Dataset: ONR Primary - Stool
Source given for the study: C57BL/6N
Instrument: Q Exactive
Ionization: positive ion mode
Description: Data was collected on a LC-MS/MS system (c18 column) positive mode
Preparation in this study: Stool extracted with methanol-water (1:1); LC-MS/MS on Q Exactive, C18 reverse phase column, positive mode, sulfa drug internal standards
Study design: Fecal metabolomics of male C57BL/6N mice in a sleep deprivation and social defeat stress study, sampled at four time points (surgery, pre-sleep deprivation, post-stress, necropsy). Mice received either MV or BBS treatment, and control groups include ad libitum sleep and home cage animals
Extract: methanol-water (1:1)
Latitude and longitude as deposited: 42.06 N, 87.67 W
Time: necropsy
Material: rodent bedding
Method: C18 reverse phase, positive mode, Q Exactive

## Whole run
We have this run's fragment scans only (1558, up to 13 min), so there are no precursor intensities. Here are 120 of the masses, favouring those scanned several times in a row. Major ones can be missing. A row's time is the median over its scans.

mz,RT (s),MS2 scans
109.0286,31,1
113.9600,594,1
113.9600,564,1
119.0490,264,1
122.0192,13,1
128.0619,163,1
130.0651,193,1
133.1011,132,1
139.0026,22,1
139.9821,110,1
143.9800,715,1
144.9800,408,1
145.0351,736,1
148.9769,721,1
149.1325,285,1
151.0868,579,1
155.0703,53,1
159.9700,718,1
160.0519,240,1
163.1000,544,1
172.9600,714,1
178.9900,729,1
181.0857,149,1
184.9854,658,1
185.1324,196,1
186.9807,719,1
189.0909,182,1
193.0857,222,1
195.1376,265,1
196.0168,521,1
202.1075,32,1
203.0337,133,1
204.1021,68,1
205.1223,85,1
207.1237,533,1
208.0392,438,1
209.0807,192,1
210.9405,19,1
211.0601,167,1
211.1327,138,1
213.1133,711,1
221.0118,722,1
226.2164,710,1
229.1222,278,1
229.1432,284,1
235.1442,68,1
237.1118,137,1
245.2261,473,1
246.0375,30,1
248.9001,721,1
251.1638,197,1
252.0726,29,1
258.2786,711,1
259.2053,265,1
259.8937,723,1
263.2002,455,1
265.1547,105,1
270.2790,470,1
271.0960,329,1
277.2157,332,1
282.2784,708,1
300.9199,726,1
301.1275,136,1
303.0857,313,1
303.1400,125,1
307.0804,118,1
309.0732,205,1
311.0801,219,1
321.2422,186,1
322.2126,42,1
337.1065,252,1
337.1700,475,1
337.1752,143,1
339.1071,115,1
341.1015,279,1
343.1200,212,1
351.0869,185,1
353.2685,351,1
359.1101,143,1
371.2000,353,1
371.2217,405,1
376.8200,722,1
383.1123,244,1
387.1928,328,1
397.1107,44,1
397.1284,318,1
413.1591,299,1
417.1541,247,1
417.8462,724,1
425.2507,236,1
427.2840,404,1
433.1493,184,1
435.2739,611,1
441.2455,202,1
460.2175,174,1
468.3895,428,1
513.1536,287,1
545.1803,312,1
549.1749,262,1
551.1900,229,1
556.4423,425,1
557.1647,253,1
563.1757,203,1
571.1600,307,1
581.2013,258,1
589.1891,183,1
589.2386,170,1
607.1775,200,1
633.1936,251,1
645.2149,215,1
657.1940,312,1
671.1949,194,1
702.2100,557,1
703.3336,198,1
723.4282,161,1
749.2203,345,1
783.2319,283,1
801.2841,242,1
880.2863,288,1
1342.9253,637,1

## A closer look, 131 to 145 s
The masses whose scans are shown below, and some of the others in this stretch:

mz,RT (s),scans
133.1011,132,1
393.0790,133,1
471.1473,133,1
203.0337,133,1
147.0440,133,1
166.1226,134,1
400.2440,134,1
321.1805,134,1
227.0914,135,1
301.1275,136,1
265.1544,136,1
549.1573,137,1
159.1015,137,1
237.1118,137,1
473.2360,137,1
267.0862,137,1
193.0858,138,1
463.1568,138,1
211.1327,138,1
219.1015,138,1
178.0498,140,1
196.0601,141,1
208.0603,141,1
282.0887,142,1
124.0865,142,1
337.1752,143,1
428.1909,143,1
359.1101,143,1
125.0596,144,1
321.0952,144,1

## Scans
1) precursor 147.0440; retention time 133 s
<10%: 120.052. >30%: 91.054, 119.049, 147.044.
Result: Composition C9H7O2+; not identified further. (p = 1.00).
Assigned peaks: 147.044 = C9H7O2+ precursor; 119.049 = C8H7O+; 91.054 = C7H7+

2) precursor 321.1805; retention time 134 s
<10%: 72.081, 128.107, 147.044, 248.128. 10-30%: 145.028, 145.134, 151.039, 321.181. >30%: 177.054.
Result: Likely formula C17H24N2O4 ([M+H]+, ion C17H25N2O4+). (p = 0.99). Likely class: Cinnamic acids and derivatives.
Ranked candidates for C17H24N2O4 [M+H]+: CCC(=O)NCCCCNC(=O)C=Cc1ccc(O)c(OC)c1 (in silico) (16%); COc1cc(C=CC(=O)NCCCCCNC(C)=O)ccc1O (in silico) (5%); other (79%)
Assigned peaks: 321.181 = C17H25N2O4+ precursor; 248.128 = C14H18NO3+; 177.054 = C10H9O3+; 151.039 = C8H7O3+; 147.044 = C9H7O2+; 145.134 = C7H17N2O+; 145.028 = C9H5O2+; 128.107 = C7H14NO+; 72.081 = C4H10N+

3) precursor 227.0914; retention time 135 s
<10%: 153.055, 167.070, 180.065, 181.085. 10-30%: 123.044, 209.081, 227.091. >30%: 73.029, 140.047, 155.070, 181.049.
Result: Composition C11H15O5+; not identified further. (p = 1.00). Likely class: Organooxygen compounds.
Assigned peaks: 227.091 = C11H15O5+ precursor; 209.081 = C11H13O4+; 181.085 = C10H13O3+; 181.049 = C9H9O4+; 167.070 = C9H11O3+; 155.070 = C8H11O3+; 153.055 = C8H9O3+; 140.047 = C7H8O3+•; 123.044 = C7H7O2+; 73.029 = C3H5O2+

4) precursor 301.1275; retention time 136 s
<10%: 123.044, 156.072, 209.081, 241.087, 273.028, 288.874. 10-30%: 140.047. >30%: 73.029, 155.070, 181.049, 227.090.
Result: Likely formula C14H20O7 ([M+H]+, ion C14H21O7+). (p = 0.95). Likely class: Organooxygen compounds.
Ranked candidates for C14H20O7 [M+H]+: COc1cc(C(=O)CCO)cc(OC)c1OC(CO)CO (in silico) (8%); COc1cc(C(=O)CCOCC(O)CO)cc(OC)c1O (in silico) (6%); other (86%)
Assigned peaks: 209.081 = C11H13O4+; 181.049 = C9H9O4+; 155.070 = C8H11O3+; 140.047 = C7H8O3+•; 123.044 = C7H7O2+; 73.029 = C3H5O2+

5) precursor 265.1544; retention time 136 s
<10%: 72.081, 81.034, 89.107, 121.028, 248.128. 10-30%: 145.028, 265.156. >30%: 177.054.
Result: Feruloylputrescine, C14H20N2O3, [M+H]+, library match (level 2). SMILES c1cc(C=CC(=O)NCCCCN)cc(OC)c1O. Compound class: Cinnamic acids and derivatives.
Assigned peaks: 265.156 = C14H21N2O3+ precursor; 248.128 = C14H18NO3+; 177.054 = C10H9O3+ feruloyl acylium; 145.028 = C9H5O2+; 89.107 = C4H13N2+; 72.081 = C4H10N+

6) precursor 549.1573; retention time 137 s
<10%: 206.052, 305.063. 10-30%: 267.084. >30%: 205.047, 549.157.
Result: Likely formula C24H30O13 ([M+Na]+, ion C24H30NaO13+). (p = 0.99).
Ranked candidates for C24H30O13 [M+Na]+: COc1cc(C(O)C(O)CO)cc(OC)c1OC1OC(COC(=O)c2ccc(O)cc2)C(O)C(O)C1O (in silico) (18%); other (82%)
Assigned peaks: 549.157 = C24H30NaO13+ precursor; 305.063 = C13H14NaO7+; 267.084 = C11H16NaO6+; 205.047 = C9H10NaO4+

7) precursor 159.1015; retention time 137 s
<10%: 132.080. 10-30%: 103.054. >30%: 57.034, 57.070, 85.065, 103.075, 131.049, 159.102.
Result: Composition C8H15O3+; not identified further. (p = 1.00).
Ranked candidates: 3-oxopropyl 3-methylbutanoate, CC(C)CC(=O)OCCC=O as [M+H]+ (7%); pentanoic acid 2,3-dihydroxy-propyl ester, CCCCC(=O)OCC(O)CO as [M+H-H2O]+ (4%); 1,3-dihydroxypropan-2-yl 3-methylbutanoate, CC(C)CC(=O)OC(CO)CO as [M+H-H2O]+ (3%); other (86%)
Assigned peaks: 159.102 = C8H15O3+ precursor; 103.075 = C5H11O2+; 85.065 = C5H9O+; 57.070 = C4H9+; 57.034 = C3H5O+

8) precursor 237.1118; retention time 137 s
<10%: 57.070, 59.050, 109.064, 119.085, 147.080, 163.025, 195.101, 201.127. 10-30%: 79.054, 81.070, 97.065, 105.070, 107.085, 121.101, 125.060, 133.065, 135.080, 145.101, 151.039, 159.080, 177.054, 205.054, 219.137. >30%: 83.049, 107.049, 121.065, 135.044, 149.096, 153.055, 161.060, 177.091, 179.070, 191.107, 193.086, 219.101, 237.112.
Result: Composition C13H17O4+; not identified further. (p = 1.00).
Assigned peaks: 237.112 = C13H17O4+ precursor; 219.101 = C13H15O3+; 195.101 = C11H15O3+; 193.086 = C11H13O3+; 191.107 = C12H15O2+; 179.070 = C10H11O3+; 177.091 = C11H13O2+; 177.054 = C10H9O3+; 161.060 = C10H9O2+; 159.080 = C11H11O+; 153.055 = C8H9O3+; 151.039 = C8H7O3+; 149.096 = C10H13O+; 147.080 = C10H11O+; 145.101 = C11H13+; 135.080 = C9H11O+; 135.044 = C8H7O2+; 133.065 = C9H9O+; 125.060 = C7H9O2+; 121.101 = C9H13+; 121.065 = C8H9O+; 119.085 = C9H11+; 109.064 = C7H9O+; 107.085 = C8H11+; 107.049 = C7H7O+; 105.070 = C8H9+; 97.065 = C6H9O+; 83.049 = C5H7O+; 81.070 = C6H9+; 79.054 = C6H7+; 59.050 = C3H7O+; 57.070 = C4H9+

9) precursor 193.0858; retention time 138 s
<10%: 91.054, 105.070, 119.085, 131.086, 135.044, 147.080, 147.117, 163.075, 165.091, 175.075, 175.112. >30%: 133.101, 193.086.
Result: Composition C11H13O3+; not identified further. (p = 1.00).
Assigned peaks: 193.086 = C11H13O3+ precursor; 175.075 = C11H11O2+; 165.091 = C10H13O2+; 163.075 = C10H11O2+; 147.080 = C10H11O+; 135.044 = C8H7O2+; 131.086 = C10H11+; 119.085 = C9H11+; 105.070 = C8H9+; 91.054 = C7H7+

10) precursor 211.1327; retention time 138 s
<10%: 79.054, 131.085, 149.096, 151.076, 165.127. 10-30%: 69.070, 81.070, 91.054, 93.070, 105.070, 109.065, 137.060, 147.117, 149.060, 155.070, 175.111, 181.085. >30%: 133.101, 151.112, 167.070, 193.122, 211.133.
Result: [M+H]+ of Jasmonic acid (C12H18O3); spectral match. CCC=CCC1C(=O)CCC1CC(=O)O. Belongs to Fatty Acyls.
Assigned peaks: 211.133 = C12H19O3+ precursor; 193.122 = C12H17O2+; 175.111 = C12H15O+; 165.127 = C11H17O+; 155.070 = C8H11O3+; 151.112 = C10H15O+; 151.076 = C9H11O2+; 149.096 = C10H13O+; 147.117 = C11H15+; 137.060 = C8H9O2+; 133.101 = C10H13+; 131.085 = C10H11+; 109.065 = C7H9O+; 105.070 = C8H9+; 93.070 = C7H9+; 91.054 = C7H7+; 81.070 = C6H9+; 79.054 = C6H7+; 69.070 = C5H9+

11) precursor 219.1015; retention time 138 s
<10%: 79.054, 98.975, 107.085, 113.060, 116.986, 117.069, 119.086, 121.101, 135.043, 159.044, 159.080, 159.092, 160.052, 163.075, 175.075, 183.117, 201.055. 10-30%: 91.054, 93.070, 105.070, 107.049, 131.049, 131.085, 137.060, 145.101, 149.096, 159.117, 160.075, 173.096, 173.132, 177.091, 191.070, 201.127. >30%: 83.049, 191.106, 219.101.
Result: Composition C13H15O3+; not identified further. (p = 0.99).
Assigned peaks: 219.101 = C13H15O3+ precursor; 191.106 = C12H15O2+; 191.070 = C11H11O3+; 177.091 = C11H13O2+; 175.075 = C11H11O2+; 173.096 = C12H13O+; 163.075 = C10H11O2+; 159.080 = C11H11O+; 159.044 = C10H7O2+; 149.096 = C10H13O+; 145.101 = C11H13+; 137.060 = C8H9O2+; 135.043 = C8H7O2+; 131.085 = C10H11+; 131.049 = C9H7O+; 121.101 = C9H13+; 119.086 = C9H11+; 117.069 = C9H9+; 113.060 = C6H9O2+; 107.085 = C8H11+; 107.049 = C7H7O+; 105.070 = C8H9+; 93.070 = C7H9+; 91.054 = C7H7+; 83.049 = C5H7O+; 79.054 = C6H7+

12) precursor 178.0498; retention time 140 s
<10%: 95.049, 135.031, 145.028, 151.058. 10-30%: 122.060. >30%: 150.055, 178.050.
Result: Composition C9H8NO3+; not identified further. (p = 1.00).
Assigned peaks: 178.050 = C9H8NO3+ precursor; 150.055 = C8H8NO2+; 122.060 = C7H8NO+; 95.049 = C6H7O+

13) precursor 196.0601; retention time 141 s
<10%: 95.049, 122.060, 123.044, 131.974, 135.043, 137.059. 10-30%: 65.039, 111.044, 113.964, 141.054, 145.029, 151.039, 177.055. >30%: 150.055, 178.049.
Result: Likely formula C9H9NO4 ([M+H]+, ion C9H10NO4+). (p = 0.93).
Ranked candidates for C9H9NO4 [M+H]+: 2-Hydroxy-7-methoxy-2H-1,4-benzoxazin-3(4H)-one, COc1ccc2c(c1)OC(O)C(=O)N2 (33%); other (67%)
Assigned peaks: 178.049 = C9H8NO3+; 151.039 = C8H7O3+; 150.055 = C8H8NO2+; 141.054 = C7H9O3+; 137.059 = C8H9O2+; 135.043 = C8H7O2+; 123.044 = C7H7O2+; 122.060 = C7H8NO+; 111.044 = C6H7O2+; 95.049 = C6H7O+; 65.039 = C5H5+

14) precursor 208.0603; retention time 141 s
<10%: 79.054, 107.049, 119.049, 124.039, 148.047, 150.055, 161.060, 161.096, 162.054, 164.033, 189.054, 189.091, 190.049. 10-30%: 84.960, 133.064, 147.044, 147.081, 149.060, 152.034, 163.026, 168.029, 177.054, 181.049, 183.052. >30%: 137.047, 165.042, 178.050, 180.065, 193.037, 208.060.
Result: Composition C10H10NO4+; not identified further. (p = 0.99).
Assigned peaks: 208.060 = C10H10NO4+ precursor; 193.037 = C9H7NO4+•; 190.049 = C10H8NO3+; 183.052 = C8H9NO4+•; 181.049 = C9H9O4+; 180.065 = C9H10NO3+; 178.050 = C9H8NO3+; 168.029 = C7H6NO4+; 165.042 = C8H7NO3+•; 164.033 = C8H6NO3+; 163.026 = C8H5NO3+•; 162.054 = C9H8NO2+; 152.034 = C7H6NO3+; 150.055 = C8H8NO2+; 149.060 = C9H9O2+; 147.044 = C9H7O2+; 137.047 = C7H7NO2+•; 133.064 = C9H9O+; 124.039 = C6H6NO2+; 119.049 = C8H7O+; 107.049 = C7H7O+; 79.054 = C6H7+

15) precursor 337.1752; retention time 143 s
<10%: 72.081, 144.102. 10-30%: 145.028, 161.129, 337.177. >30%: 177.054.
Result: Likely formula C17H24N2O5 ([M+H]+, ion C17H25N2O5+). (p = 1.00).
Assigned peaks: 337.177 = C17H25N2O5+ precursor; 177.054 = C10H9O3+; 161.129 = C7H17N2O2+; 145.028 = C9H5O2+; 144.102 = C7H14NO2+; 72.081 = C4H10N+

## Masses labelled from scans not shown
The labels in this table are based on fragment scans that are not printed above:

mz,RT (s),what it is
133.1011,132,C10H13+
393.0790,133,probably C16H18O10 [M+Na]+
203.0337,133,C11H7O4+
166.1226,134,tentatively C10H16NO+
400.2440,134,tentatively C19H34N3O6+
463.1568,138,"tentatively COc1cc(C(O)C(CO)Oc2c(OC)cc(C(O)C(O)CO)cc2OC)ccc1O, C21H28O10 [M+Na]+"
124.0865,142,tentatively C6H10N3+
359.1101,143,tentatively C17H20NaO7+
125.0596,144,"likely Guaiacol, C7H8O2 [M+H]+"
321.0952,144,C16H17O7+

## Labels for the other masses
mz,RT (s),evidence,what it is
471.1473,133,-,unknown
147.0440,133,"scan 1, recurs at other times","C9H7O2+ (perhaps background, or a peak's tail)"
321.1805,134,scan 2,probably C17H24N2O4 [M+H]+
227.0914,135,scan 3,C11H15O5+
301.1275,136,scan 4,probably C14H20O7 [M+H]+
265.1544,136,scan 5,"putatively Feruloylputrescine, C14H20N2O3 [M+H]+"
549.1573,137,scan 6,probably C24H30O13 [M+Na]+
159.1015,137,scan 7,C8H15O3+
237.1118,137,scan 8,C13H17O4+
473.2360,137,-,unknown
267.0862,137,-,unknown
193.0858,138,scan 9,C11H13O3+
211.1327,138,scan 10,"putatively Jasmonic acid, C12H18O3 [M+H]+"
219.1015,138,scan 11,C13H15O3+
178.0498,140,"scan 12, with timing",probably [M+H-H2O]+ of the molecule that gives 196.0601 (C9H9NO4)
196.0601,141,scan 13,probably C9H9NO4 [M+H]+
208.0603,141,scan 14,C10H10NO4+
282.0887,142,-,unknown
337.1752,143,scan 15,probably C17H24N2O5 [M+H]+
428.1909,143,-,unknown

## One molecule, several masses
- At 141 s, 2 masses probably come from one molecule, C9H9NO4: 196.0601 [M+H]+ and 178.0498 [M+H-H2O]+.